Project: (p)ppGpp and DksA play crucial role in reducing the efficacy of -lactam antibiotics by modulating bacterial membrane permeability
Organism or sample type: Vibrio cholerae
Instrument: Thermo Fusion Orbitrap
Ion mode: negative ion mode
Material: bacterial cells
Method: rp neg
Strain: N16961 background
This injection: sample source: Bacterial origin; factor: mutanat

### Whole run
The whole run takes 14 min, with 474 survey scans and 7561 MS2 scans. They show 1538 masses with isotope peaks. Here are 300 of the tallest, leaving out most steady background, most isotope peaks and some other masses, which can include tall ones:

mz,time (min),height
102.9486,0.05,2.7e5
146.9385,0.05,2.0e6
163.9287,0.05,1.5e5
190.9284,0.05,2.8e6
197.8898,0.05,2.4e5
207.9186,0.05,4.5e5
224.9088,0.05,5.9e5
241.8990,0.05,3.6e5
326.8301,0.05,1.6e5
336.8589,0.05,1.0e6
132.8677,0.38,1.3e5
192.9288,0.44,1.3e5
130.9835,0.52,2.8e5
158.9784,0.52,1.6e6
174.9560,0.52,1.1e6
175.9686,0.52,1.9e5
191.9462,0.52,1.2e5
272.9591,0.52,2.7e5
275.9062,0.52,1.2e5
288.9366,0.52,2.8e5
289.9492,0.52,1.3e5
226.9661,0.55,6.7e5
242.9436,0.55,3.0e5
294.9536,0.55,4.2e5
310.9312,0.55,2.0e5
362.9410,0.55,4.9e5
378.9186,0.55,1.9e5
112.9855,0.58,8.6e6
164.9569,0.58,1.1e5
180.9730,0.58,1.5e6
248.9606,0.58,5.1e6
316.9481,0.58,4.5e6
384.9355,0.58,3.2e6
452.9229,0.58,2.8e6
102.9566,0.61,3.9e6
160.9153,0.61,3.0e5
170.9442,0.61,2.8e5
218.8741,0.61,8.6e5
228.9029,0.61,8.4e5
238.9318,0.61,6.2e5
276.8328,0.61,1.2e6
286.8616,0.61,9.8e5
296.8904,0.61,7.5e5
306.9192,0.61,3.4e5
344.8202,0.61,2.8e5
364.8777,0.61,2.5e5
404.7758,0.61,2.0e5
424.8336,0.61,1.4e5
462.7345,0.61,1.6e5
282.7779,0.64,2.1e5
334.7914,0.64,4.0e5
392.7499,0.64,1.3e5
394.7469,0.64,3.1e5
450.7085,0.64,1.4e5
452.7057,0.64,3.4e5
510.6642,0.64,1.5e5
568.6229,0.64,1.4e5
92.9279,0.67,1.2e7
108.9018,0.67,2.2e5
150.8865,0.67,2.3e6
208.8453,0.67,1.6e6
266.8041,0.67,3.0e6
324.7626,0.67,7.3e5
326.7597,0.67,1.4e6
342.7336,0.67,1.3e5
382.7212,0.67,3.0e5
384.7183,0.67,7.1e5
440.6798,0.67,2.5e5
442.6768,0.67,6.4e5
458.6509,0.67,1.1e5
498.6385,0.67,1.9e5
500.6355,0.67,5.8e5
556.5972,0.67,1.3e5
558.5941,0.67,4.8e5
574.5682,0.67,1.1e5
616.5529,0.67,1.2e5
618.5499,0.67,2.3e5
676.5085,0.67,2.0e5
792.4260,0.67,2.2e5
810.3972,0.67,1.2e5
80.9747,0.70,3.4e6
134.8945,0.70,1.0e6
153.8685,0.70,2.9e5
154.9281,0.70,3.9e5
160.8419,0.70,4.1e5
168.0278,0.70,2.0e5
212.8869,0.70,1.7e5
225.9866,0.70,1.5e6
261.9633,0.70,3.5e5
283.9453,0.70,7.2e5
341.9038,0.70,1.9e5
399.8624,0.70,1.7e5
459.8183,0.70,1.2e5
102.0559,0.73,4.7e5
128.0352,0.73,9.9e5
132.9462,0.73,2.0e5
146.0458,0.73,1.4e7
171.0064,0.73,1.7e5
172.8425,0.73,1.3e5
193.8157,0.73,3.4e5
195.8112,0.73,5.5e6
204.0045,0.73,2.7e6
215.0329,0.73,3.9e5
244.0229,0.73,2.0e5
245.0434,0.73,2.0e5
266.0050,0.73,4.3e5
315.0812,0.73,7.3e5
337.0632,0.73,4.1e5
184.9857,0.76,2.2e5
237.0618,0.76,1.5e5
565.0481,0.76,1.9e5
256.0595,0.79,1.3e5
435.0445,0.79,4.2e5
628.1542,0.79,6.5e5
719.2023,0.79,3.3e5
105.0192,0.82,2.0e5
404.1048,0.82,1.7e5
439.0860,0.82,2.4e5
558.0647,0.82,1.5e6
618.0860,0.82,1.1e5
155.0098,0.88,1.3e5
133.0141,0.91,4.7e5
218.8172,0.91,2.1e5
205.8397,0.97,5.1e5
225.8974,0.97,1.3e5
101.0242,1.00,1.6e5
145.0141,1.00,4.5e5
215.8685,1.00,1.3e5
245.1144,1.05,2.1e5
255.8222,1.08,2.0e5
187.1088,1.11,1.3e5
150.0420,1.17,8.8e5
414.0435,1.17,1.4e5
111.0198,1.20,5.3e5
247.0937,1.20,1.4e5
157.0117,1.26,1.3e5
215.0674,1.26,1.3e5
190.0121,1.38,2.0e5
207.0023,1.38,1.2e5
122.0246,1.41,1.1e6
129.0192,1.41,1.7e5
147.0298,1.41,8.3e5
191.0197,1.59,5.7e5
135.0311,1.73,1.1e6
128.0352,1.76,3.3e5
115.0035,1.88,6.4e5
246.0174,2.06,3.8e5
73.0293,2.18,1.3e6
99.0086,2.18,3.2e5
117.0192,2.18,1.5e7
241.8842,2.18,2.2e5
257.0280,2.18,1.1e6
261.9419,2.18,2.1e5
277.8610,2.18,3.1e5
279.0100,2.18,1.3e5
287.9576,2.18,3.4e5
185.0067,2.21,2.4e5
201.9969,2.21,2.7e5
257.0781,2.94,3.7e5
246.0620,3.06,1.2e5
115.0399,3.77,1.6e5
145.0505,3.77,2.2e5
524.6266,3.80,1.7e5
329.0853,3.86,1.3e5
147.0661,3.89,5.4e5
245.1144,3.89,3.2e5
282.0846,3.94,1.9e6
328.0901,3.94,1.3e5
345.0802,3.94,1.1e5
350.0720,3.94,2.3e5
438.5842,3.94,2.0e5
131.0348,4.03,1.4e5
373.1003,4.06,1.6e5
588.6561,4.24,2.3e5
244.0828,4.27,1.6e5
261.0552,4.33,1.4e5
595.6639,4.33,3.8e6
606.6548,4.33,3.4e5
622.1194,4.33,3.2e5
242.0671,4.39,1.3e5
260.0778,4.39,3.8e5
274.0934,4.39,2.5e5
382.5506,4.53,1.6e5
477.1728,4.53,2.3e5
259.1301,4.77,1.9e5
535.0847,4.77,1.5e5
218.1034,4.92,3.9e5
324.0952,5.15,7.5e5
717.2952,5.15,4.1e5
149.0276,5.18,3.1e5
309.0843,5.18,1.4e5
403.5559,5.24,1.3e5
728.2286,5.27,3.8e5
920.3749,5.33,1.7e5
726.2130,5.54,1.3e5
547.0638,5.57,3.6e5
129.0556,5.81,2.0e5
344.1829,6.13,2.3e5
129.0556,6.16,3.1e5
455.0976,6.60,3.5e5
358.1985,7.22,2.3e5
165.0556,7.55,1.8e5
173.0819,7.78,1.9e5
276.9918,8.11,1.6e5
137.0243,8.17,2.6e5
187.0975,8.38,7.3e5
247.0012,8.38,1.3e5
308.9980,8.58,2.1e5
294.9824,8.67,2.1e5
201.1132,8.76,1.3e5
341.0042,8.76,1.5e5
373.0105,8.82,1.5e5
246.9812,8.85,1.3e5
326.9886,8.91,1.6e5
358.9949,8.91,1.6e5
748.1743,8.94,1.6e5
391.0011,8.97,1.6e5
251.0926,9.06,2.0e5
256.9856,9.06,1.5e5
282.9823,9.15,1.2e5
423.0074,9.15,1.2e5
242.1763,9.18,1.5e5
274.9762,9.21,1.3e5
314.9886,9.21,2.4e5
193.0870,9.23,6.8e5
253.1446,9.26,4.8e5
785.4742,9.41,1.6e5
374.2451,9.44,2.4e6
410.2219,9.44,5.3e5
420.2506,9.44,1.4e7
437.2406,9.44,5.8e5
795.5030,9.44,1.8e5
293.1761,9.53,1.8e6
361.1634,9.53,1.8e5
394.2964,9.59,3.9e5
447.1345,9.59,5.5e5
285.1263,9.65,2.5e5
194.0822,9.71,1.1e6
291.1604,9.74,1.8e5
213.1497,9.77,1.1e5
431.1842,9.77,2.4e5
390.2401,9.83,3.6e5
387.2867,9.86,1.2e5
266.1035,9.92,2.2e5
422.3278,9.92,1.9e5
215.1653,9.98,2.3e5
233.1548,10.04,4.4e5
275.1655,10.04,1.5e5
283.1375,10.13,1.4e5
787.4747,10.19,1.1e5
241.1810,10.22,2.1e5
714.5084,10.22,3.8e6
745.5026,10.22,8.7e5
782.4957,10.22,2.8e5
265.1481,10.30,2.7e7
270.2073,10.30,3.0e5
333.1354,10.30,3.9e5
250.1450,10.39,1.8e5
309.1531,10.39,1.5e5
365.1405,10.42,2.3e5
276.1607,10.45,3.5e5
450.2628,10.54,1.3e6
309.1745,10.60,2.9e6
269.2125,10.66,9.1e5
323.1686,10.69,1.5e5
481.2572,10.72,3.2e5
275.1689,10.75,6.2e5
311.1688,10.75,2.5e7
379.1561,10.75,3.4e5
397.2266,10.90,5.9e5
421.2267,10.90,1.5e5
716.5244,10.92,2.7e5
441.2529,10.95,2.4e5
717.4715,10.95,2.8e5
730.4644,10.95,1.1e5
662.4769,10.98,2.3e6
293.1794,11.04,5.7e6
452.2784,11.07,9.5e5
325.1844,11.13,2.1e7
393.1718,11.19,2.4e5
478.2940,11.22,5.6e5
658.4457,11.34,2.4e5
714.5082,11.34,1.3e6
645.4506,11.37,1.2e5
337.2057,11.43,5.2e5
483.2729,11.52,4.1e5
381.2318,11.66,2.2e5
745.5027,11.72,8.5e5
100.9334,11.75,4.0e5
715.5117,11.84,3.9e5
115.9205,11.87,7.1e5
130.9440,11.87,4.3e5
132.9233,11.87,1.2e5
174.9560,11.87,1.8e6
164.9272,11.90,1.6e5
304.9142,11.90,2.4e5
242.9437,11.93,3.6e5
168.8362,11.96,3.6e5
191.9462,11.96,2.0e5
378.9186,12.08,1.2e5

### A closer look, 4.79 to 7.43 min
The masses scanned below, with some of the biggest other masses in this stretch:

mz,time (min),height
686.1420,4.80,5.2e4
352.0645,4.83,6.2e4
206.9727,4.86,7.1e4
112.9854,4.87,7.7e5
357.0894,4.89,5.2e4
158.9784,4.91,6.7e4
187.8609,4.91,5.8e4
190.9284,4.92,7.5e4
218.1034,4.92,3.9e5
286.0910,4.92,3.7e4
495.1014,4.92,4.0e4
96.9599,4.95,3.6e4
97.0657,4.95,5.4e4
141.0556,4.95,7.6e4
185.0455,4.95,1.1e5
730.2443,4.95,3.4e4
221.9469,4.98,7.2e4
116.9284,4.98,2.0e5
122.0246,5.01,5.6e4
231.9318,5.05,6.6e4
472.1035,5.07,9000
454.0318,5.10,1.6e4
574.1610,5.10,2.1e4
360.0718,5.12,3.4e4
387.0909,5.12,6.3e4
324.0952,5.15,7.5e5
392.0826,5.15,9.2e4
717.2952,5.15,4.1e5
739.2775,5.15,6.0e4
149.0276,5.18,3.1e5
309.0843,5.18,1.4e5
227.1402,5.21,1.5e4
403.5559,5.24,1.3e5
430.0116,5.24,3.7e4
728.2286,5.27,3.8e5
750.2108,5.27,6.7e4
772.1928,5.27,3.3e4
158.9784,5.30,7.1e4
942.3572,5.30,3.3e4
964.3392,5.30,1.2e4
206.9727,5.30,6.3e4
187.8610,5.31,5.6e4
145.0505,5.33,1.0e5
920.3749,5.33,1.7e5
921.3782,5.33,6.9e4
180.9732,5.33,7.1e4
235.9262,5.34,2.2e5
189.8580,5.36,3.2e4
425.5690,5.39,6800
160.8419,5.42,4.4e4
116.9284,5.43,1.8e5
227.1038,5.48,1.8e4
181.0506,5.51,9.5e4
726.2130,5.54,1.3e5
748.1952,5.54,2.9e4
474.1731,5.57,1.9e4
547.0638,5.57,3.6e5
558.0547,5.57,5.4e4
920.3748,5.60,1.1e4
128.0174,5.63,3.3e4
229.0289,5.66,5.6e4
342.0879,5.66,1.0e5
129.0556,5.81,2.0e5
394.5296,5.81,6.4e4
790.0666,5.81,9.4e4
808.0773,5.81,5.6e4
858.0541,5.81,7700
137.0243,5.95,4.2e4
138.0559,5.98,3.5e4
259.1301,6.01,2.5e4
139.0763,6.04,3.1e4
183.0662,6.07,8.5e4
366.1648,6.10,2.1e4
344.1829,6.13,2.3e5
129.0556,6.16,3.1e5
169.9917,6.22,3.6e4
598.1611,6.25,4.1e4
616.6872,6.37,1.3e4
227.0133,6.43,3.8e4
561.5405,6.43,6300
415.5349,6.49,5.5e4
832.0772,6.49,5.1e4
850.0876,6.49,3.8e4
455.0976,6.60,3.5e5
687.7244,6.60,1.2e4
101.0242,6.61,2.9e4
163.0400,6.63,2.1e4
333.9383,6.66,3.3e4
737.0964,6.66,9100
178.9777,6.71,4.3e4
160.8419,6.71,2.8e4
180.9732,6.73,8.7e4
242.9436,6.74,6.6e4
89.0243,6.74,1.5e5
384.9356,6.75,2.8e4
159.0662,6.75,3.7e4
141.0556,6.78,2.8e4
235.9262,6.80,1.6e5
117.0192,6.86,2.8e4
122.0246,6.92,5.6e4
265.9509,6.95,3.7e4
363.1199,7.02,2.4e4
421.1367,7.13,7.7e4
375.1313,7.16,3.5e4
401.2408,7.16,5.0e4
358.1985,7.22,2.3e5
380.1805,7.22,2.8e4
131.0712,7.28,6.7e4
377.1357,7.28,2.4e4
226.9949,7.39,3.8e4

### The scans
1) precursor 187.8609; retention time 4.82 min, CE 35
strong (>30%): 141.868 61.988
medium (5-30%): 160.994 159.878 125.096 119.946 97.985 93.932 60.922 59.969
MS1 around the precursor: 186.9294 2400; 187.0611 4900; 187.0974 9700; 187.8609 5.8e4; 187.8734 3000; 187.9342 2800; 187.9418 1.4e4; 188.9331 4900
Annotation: Likely inorganic or metal-containing ion. Estimated probability 0.80.

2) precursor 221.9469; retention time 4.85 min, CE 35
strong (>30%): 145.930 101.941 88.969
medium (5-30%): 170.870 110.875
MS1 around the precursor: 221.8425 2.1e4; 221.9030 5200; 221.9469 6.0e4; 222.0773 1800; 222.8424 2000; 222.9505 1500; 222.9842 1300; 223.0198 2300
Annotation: Likely inorganic or metal-containing ion. Estimated probability 0.65.

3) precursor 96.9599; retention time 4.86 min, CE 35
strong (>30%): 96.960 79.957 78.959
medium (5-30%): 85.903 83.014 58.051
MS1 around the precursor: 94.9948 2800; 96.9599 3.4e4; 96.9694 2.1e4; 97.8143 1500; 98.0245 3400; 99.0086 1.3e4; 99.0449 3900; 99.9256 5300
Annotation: Likely inorganic or metal-containing ion. This scan alone may not settle the call. Estimated probability 0.78.

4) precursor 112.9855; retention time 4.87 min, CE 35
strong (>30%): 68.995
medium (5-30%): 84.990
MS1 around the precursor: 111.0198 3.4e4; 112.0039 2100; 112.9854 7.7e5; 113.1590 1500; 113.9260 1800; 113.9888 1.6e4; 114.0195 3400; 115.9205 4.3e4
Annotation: Likely Trifluoroacetic acid, O=C(O)C(F)(F)F (C2HF3O2, [M-H]-). Estimated probability 0.76. Likely class: Carboxylic acids and derivatives. This scan alone may not settle the call.
Candidates for C2HF3O2 [M-H]-, with the chance of each: Trifluoroacetic acid, O=C(O)C(F)(F)F, p=0.76; none of these, p=0.24

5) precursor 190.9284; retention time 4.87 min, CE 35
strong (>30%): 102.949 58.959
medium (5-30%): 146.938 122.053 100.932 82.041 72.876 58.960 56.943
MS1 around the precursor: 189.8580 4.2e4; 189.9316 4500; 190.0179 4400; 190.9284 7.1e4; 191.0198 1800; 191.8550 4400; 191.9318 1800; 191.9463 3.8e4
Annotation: Likely inorganic or metal-containing ion. Estimated probability 0.80.

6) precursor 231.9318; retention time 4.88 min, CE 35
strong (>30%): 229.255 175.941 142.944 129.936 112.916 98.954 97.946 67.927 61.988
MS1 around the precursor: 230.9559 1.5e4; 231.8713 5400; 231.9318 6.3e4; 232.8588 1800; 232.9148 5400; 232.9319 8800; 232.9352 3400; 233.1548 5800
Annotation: Likely inorganic or metal-containing ion. Estimated probability 0.80.

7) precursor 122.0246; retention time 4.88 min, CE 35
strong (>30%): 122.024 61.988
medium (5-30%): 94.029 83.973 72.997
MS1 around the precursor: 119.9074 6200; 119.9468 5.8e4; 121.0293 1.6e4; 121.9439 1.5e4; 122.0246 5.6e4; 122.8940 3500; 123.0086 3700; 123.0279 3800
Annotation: Composition C6H4NO2-; not identified further. This scan alone may not settle the call. Some main peaks are unassigned, so the spectrum may be mixed.

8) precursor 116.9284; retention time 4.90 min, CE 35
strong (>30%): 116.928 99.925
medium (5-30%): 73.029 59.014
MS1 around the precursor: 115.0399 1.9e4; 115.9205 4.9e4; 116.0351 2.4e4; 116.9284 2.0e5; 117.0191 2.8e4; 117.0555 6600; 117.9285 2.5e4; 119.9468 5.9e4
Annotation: Likely inorganic or metal-containing ion. This scan alone may not settle the call. Estimated probability 0.78.

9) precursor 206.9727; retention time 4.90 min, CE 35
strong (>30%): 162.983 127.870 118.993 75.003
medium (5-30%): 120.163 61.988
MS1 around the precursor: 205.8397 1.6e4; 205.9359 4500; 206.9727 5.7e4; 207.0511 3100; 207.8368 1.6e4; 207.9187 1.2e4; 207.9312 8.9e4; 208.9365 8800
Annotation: Likely inorganic or metal-containing ion. This scan alone may not settle the call. Estimated probability 0.78.

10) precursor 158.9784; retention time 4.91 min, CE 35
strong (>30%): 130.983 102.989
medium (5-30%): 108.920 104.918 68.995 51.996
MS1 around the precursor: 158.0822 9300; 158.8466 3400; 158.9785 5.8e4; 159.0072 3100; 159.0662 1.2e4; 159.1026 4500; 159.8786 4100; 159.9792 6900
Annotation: Likely magnesium adduct ion: MgC3H3O6-. This scan alone may not settle the call. Estimated probability 0.84.

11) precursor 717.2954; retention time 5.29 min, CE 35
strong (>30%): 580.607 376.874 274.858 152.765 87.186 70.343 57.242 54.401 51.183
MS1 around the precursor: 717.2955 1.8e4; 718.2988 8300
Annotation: Composition C29H45N6O15-; not identified further. This scan alone may not settle the call. Some main peaks are unassigned, so the spectrum may be mixed.

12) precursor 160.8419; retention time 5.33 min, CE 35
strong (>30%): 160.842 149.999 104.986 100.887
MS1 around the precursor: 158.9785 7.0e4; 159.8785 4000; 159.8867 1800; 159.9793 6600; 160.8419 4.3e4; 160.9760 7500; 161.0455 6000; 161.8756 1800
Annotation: Likely inorganic or metal-containing ion. This scan alone may not settle the call. Estimated probability 0.78.

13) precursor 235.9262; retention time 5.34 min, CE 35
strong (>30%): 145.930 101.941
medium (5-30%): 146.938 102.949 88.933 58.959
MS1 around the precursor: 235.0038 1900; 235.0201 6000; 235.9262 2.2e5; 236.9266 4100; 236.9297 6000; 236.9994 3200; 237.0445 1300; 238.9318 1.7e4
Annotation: Likely inorganic or metal-containing ion. Estimated probability 0.80.

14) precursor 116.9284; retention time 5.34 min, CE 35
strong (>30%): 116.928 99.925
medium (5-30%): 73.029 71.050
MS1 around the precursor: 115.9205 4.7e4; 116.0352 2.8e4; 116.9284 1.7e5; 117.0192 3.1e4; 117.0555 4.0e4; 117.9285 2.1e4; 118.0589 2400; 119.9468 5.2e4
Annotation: Likely inorganic or metal-containing ion. This scan alone may not settle the call. Estimated probability 0.78.

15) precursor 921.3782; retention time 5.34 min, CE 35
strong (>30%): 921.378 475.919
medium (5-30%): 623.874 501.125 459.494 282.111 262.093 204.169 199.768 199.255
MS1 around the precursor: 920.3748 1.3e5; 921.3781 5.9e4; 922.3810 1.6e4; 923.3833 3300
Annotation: Best ion formula, uncertain: C37H58N7O20-. What was isolated is the M+1 isotope of that ion.

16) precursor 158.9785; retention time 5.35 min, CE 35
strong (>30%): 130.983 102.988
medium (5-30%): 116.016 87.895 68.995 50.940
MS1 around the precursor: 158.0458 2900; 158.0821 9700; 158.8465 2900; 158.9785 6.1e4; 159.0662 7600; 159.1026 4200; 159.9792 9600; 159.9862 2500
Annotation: Likely magnesium adduct ion: MgC3H3O6-. This scan alone may not settle the call. Estimated probability 0.84.

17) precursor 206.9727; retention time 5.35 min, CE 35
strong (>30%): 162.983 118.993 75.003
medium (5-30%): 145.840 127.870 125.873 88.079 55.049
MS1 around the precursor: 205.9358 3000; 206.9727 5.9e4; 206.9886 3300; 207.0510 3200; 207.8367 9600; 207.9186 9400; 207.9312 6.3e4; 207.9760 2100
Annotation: Likely inorganic or metal-containing ion. This scan alone may not settle the call. Estimated probability 0.78.

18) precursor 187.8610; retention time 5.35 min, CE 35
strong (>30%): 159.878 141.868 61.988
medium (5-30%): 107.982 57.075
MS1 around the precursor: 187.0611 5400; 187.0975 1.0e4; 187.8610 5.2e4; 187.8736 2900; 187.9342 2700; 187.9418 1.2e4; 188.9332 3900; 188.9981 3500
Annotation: Likely inorganic or metal-containing ion. This scan alone may not settle the call. Estimated probability 0.78.

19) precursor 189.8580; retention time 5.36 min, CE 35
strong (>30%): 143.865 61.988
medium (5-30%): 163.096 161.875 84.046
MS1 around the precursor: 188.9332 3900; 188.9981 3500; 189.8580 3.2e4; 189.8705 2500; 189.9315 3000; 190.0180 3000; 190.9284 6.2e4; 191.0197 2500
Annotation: Likely inorganic or metal-containing ion. This scan alone may not settle the call. Estimated probability 0.78.

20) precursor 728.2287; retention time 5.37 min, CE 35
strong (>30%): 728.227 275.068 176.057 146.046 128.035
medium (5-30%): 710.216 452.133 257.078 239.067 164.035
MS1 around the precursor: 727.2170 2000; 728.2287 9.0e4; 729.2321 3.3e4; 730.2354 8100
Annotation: Assigned product ions: 176.057 C7H6N5O-, 164.035 C8H6NO3-, 146.046 C5H8NO4-, 128.035 C5H6NO3-. Ion C30H34N9O13-, likely [M-H]- of C30H35N9O13; structure open. Estimated probability 0.97. Likely class: Carboxylic acids and derivatives.

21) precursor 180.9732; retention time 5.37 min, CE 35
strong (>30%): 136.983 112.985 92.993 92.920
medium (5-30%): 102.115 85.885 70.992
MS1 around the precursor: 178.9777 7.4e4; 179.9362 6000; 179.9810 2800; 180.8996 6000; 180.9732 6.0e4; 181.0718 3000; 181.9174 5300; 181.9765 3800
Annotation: Likely Trifluoroacetic acid, O=C(O)C(F)(F)F (C2HF3O2, [M-H+HCOONa]-). This ion alone may not settle the call. Estimated probability 0.72.

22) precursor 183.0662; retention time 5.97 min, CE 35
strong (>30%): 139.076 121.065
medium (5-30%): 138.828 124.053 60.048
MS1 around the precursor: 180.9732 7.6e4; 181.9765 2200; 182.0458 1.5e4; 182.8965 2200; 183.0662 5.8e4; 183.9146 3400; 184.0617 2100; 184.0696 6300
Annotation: Ion C9H11O4-, likely [M-H]- of C9H12O4; structure open. Estimated probability 0.90.

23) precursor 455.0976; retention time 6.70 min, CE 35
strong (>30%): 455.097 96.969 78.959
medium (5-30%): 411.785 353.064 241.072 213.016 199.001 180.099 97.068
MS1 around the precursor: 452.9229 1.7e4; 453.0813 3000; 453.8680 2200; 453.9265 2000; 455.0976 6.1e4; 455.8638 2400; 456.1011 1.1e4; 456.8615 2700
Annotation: C17H21N4O9P, [M-H]-: flavin mononucleotide or an isomer (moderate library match). n1c2c(O)nc(=O)nc-2n(CC(O)C(O)C(O)COP(=O)(O)O)c2cc(C)c(C)cc12

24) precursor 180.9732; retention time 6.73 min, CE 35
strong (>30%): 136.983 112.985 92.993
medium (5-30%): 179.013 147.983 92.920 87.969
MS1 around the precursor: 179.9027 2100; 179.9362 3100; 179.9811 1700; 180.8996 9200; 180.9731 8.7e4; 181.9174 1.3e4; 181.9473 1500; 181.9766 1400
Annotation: Likely inorganic or metal-containing ion. Estimated probability 0.80.

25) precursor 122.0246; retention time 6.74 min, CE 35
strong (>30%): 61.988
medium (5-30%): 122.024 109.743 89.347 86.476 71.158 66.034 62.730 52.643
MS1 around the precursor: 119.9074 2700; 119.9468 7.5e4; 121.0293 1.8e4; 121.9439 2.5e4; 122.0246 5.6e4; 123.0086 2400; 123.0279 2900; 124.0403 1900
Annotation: Best ion formula, uncertain: C6H4NO2-. This scan alone may not settle the call. Some main peaks are unassigned, so the spectrum may be mixed.

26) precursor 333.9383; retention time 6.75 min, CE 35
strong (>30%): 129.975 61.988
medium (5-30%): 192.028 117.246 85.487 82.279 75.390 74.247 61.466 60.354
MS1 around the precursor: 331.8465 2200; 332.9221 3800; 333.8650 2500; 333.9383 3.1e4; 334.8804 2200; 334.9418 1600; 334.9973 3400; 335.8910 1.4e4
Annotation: Likely salt cluster ion: C4NO7F6Na2-. This scan alone may not settle the call. Estimated probability 0.95.

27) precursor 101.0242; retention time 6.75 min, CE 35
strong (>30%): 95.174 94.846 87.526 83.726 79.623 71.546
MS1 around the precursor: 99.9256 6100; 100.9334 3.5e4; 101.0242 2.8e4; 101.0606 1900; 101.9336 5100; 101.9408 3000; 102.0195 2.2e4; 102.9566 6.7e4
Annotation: Composition C4H5O3-; not identified further. Possibly formed in the source. Some main peaks are unassigned, so the spectrum may be mixed. The spectrum may be mixed.

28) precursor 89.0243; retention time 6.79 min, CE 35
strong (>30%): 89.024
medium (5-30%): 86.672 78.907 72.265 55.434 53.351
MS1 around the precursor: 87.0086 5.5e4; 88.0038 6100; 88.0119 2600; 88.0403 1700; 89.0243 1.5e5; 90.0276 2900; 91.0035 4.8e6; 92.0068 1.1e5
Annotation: Composition C3H5O3-; not identified further. This scan alone may not settle the call.

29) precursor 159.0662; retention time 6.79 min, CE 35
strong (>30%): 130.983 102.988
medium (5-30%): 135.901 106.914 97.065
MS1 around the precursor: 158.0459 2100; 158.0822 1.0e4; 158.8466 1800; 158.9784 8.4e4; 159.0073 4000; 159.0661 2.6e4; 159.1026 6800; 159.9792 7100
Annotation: Best ion formula, uncertain: C7H11O4-. This spectrum alone may not be enough to confirm it. Some main peaks are unassigned, so the spectrum may be mixed. The spectrum may be mixed.

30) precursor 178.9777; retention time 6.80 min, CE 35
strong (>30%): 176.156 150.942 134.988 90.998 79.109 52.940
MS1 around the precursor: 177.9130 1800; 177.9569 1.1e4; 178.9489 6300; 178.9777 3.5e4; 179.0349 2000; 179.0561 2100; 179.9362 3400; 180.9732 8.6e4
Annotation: Likely inorganic or metal-containing ion. This scan alone may not settle the call. Estimated probability 0.78.

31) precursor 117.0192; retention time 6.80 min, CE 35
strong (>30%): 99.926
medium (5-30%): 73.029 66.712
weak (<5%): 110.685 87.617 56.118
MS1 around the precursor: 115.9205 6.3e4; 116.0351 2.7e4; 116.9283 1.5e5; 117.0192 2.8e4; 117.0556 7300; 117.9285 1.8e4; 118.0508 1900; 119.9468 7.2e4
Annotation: Composition C4H5O4-; not identified further. Some main peaks are unassigned, so the spectrum may be mixed. The spectrum may be mixed.

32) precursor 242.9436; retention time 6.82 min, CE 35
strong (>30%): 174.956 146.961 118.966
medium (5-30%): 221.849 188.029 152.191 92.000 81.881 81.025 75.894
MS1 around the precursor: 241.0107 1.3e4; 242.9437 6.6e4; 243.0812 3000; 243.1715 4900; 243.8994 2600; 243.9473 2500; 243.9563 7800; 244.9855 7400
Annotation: Likely inorganic or metal-containing ion. This scan alone may not settle the call. Estimated probability 0.78.

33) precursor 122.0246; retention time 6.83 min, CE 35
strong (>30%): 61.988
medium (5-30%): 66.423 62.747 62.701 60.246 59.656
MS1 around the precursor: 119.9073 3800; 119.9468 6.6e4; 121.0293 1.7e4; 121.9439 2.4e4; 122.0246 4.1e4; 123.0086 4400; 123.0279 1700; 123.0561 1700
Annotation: Best ion formula, uncertain: C6H4NO2-. This scan alone may not settle the call. Some main peaks are unassigned, so the spectrum may be mixed.

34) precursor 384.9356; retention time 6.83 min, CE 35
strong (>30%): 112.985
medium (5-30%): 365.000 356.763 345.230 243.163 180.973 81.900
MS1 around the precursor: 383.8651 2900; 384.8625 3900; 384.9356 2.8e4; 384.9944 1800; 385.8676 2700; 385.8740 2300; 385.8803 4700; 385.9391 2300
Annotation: Likely inorganic or metal-containing ion. Estimated probability 0.65.

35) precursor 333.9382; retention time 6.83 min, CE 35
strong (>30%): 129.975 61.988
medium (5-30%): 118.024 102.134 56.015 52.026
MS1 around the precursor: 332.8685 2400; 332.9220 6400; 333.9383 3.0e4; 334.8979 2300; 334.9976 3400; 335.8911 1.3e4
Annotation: Likely salt cluster ion: C4NO7F6Na2-. This scan alone may not settle the call. Estimated probability 0.95.

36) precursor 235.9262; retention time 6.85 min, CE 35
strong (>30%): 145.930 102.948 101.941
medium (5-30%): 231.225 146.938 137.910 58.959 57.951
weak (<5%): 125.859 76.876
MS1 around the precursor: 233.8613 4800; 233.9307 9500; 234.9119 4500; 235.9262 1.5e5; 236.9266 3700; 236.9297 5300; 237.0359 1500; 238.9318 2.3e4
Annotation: Likely inorganic or metal-containing ion. Estimated probability 0.80.

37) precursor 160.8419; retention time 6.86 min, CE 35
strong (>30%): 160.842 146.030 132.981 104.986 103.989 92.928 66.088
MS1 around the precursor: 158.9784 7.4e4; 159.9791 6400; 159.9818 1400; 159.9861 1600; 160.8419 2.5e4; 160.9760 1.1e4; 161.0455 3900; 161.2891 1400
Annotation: Likely inorganic or metal-containing ion. Estimated probability 0.80.

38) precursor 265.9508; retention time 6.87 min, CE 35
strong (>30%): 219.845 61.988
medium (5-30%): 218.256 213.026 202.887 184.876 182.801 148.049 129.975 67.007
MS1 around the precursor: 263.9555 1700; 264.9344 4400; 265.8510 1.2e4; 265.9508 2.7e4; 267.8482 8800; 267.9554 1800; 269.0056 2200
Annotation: Likely salt cluster ion: C3H3NO9Na3-. Estimated probability 0.97.

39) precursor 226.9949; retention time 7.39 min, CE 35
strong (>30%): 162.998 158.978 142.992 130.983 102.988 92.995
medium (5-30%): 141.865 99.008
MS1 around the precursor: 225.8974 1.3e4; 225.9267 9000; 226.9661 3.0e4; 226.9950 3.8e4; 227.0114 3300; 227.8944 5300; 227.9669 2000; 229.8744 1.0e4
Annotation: Fragments: 162.998 C4HF6-, 142.992 C4F5-, 92.995 C3F3-. Composition C5H2F7O2-; not identified further. Estimated probability 0.99.

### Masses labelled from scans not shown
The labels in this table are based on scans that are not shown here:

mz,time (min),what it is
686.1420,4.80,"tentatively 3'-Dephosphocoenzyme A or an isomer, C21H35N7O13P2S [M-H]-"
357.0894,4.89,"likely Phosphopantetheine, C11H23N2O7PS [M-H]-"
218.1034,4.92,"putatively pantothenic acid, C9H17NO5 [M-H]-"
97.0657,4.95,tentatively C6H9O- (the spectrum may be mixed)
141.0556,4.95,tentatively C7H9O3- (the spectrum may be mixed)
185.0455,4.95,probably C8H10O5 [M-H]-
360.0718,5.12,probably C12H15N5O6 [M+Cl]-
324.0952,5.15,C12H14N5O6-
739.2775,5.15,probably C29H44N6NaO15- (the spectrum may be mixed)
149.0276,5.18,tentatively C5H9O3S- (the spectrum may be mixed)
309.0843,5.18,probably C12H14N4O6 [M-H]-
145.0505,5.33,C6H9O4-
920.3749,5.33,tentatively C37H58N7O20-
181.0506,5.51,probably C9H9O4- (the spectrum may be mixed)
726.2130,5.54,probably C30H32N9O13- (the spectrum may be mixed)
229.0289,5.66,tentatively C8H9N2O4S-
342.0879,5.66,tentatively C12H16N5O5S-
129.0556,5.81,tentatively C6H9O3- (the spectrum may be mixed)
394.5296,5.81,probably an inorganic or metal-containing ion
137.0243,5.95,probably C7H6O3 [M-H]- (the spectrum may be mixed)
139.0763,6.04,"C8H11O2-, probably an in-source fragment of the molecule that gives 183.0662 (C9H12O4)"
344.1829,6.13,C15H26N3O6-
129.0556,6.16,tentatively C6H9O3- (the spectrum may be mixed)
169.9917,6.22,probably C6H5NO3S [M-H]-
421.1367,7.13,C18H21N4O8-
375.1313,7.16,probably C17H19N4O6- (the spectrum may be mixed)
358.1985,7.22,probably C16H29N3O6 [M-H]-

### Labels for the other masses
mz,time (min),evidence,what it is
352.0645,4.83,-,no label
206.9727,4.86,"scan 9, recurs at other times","probably an inorganic or metal-containing ion (perhaps background, or a peak's tail)"
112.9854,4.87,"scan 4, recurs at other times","likely Trifluoroacetic acid, C2HF3O2 [M-H]-, usually a lab contaminant (perhaps background, or a peak's tail)"
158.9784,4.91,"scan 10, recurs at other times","probably a magnesium adduct ion (perhaps background, or a peak's tail)"
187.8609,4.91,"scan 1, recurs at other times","probably an inorganic or metal-containing ion (perhaps background, or a peak's tail)"
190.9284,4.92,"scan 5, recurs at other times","probably an inorganic or metal-containing ion (perhaps background, or a peak's tail)"
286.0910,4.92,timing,probably [M-H+HCOONa]- of the molecule that gives 218.1034 (putatively pantothenic acid)
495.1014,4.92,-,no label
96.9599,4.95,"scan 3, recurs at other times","probably an inorganic or metal-containing ion (perhaps background, or a peak's tail)"
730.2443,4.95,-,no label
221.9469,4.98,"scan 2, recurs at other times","probably an inorganic or metal-containing ion (perhaps background, or a peak's tail)"
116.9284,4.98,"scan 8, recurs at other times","probably an inorganic or metal-containing ion (perhaps background, or a peak's tail)"
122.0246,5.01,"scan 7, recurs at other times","probably C6H4NO2- (the spectrum may be mixed) (perhaps background, or a peak's tail)"
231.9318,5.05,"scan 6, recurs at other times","probably an inorganic or metal-containing ion (perhaps background, or a peak's tail)"
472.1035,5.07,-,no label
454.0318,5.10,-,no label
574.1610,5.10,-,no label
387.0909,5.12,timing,probably [M+NO3]- of the molecule that gives 360.0718 (C12H15N5O6)
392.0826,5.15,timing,probably [M-H+HCOONa]- of the molecule that gives 324.0952 (C12H15N5O6)
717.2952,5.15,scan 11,probably C29H45N6O15- (the spectrum may be mixed)
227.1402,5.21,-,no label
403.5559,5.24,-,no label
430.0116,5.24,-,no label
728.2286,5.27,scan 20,probably C30H35N9O13 [M-H]-
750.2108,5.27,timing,probably [M+Na-2H]- of the molecule that gives 728.2286 (C30H35N9O13)
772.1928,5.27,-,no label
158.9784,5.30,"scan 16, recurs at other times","probably a magnesium adduct ion (perhaps background, or a peak's tail)"
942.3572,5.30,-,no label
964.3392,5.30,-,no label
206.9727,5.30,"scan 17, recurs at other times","probably an inorganic or metal-containing ion (perhaps background, or a peak's tail)"
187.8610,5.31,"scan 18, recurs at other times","probably an inorganic or metal-containing ion (perhaps background, or a peak's tail)"
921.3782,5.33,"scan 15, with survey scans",probably an isotope peak of 920.3749
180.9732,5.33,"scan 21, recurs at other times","likely Trifluoroacetic acid, C2HF3O2 [M-H+HCOONa]-, usually a lab contaminant (perhaps background, or a peak's tail)"
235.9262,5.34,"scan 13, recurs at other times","probably an inorganic or metal-containing ion (perhaps background, or a peak's tail)"
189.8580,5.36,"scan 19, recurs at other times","probably an inorganic or metal-containing ion (perhaps background, or a peak's tail)"
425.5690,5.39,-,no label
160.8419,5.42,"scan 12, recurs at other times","probably an inorganic or metal-containing ion (perhaps background, or a peak's tail)"
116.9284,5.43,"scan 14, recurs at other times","probably an inorganic or metal-containing ion (perhaps background, or a peak's tail)"
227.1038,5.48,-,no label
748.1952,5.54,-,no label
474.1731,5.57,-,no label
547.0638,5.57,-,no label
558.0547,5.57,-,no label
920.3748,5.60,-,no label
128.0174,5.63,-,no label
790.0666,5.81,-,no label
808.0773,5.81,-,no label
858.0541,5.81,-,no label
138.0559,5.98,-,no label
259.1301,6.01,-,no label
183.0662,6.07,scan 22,probably C9H12O4 [M-H]-
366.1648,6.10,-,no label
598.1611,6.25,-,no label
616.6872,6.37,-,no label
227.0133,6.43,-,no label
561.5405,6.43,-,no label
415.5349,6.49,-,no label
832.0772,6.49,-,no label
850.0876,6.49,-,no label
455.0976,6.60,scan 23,"tentatively flavin mononucleotide or an isomer, C17H21N4O9P [M-H]-"
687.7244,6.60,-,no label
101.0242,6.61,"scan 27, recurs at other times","probably C4H5O3- (the spectrum may be mixed) (perhaps background, or a peak's tail)"
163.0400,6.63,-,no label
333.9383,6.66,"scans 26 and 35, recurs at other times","probably a salt cluster ion (perhaps background, or a peak's tail)"
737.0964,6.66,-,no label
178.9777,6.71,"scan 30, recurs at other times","probably an inorganic or metal-containing ion (perhaps background, or a peak's tail)"
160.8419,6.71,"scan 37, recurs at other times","probably an inorganic or metal-containing ion (perhaps background, or a peak's tail)"
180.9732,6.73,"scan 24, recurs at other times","probably an inorganic or metal-containing ion (perhaps background, or a peak's tail)"
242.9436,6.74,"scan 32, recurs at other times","probably an inorganic or metal-containing ion (perhaps background, or a peak's tail)"
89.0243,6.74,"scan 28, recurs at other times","probably C3H5O3- (perhaps background, or a peak's tail)"
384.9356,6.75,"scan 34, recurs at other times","probably an inorganic or metal-containing ion (perhaps background, or a peak's tail)"
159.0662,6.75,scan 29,tentatively C7H11O4- (the spectrum may be mixed)
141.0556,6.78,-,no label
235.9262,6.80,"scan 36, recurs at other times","probably an inorganic or metal-containing ion (perhaps background, or a peak's tail)"
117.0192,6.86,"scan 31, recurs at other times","probably C4H5O4- (the spectrum may be mixed) (perhaps background, or a peak's tail)"
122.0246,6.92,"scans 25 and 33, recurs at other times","tentatively C6H4NO2- (the spectrum may be mixed) (perhaps background, or a peak's tail)"
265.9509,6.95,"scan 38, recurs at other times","probably a salt cluster ion (perhaps background, or a peak's tail)"
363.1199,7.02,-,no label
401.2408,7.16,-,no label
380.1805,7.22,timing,probably [M+Na-2H]- of the molecule that gives 358.1985 (C16H29N3O6)
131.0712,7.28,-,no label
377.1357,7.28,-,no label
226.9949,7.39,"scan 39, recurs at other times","C5H2F7O2- (perhaps background, or a peak's tail)"

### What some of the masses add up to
- At 4.92 min, 2 masses probably come from one molecule, putatively pantothenic acid (C9H17NO5): 218.1034 [M-H]- and 286.0910 [M-H+HCOONa]-.
- At 5.12 min, 2 masses probably come from one molecule, C12H15N5O6: 360.0718 [M+Cl]- and 387.0909 [M+NO3]-.
- At 5.15 min, 2 masses probably come from one molecule, C12H15N5O6: 324.0952 [M-H]- and 392.0826 [M-H+HCOONa]-.
- At 5.27 min, 2 masses probably come from one molecule, C30H35N9O13: 728.2286 [M-H]- and 750.2108 [M+Na-2H]-.
- At 6.07 min, 2 masses probably come from one molecule, C9H12O4: 183.0662 [M-H]- and 139.0763 fragment.
- At 7.22 min, 2 masses probably come from one molecule, C16H29N3O6: 358.1985 [M-H]- and 380.1805 [M+Na-2H]-.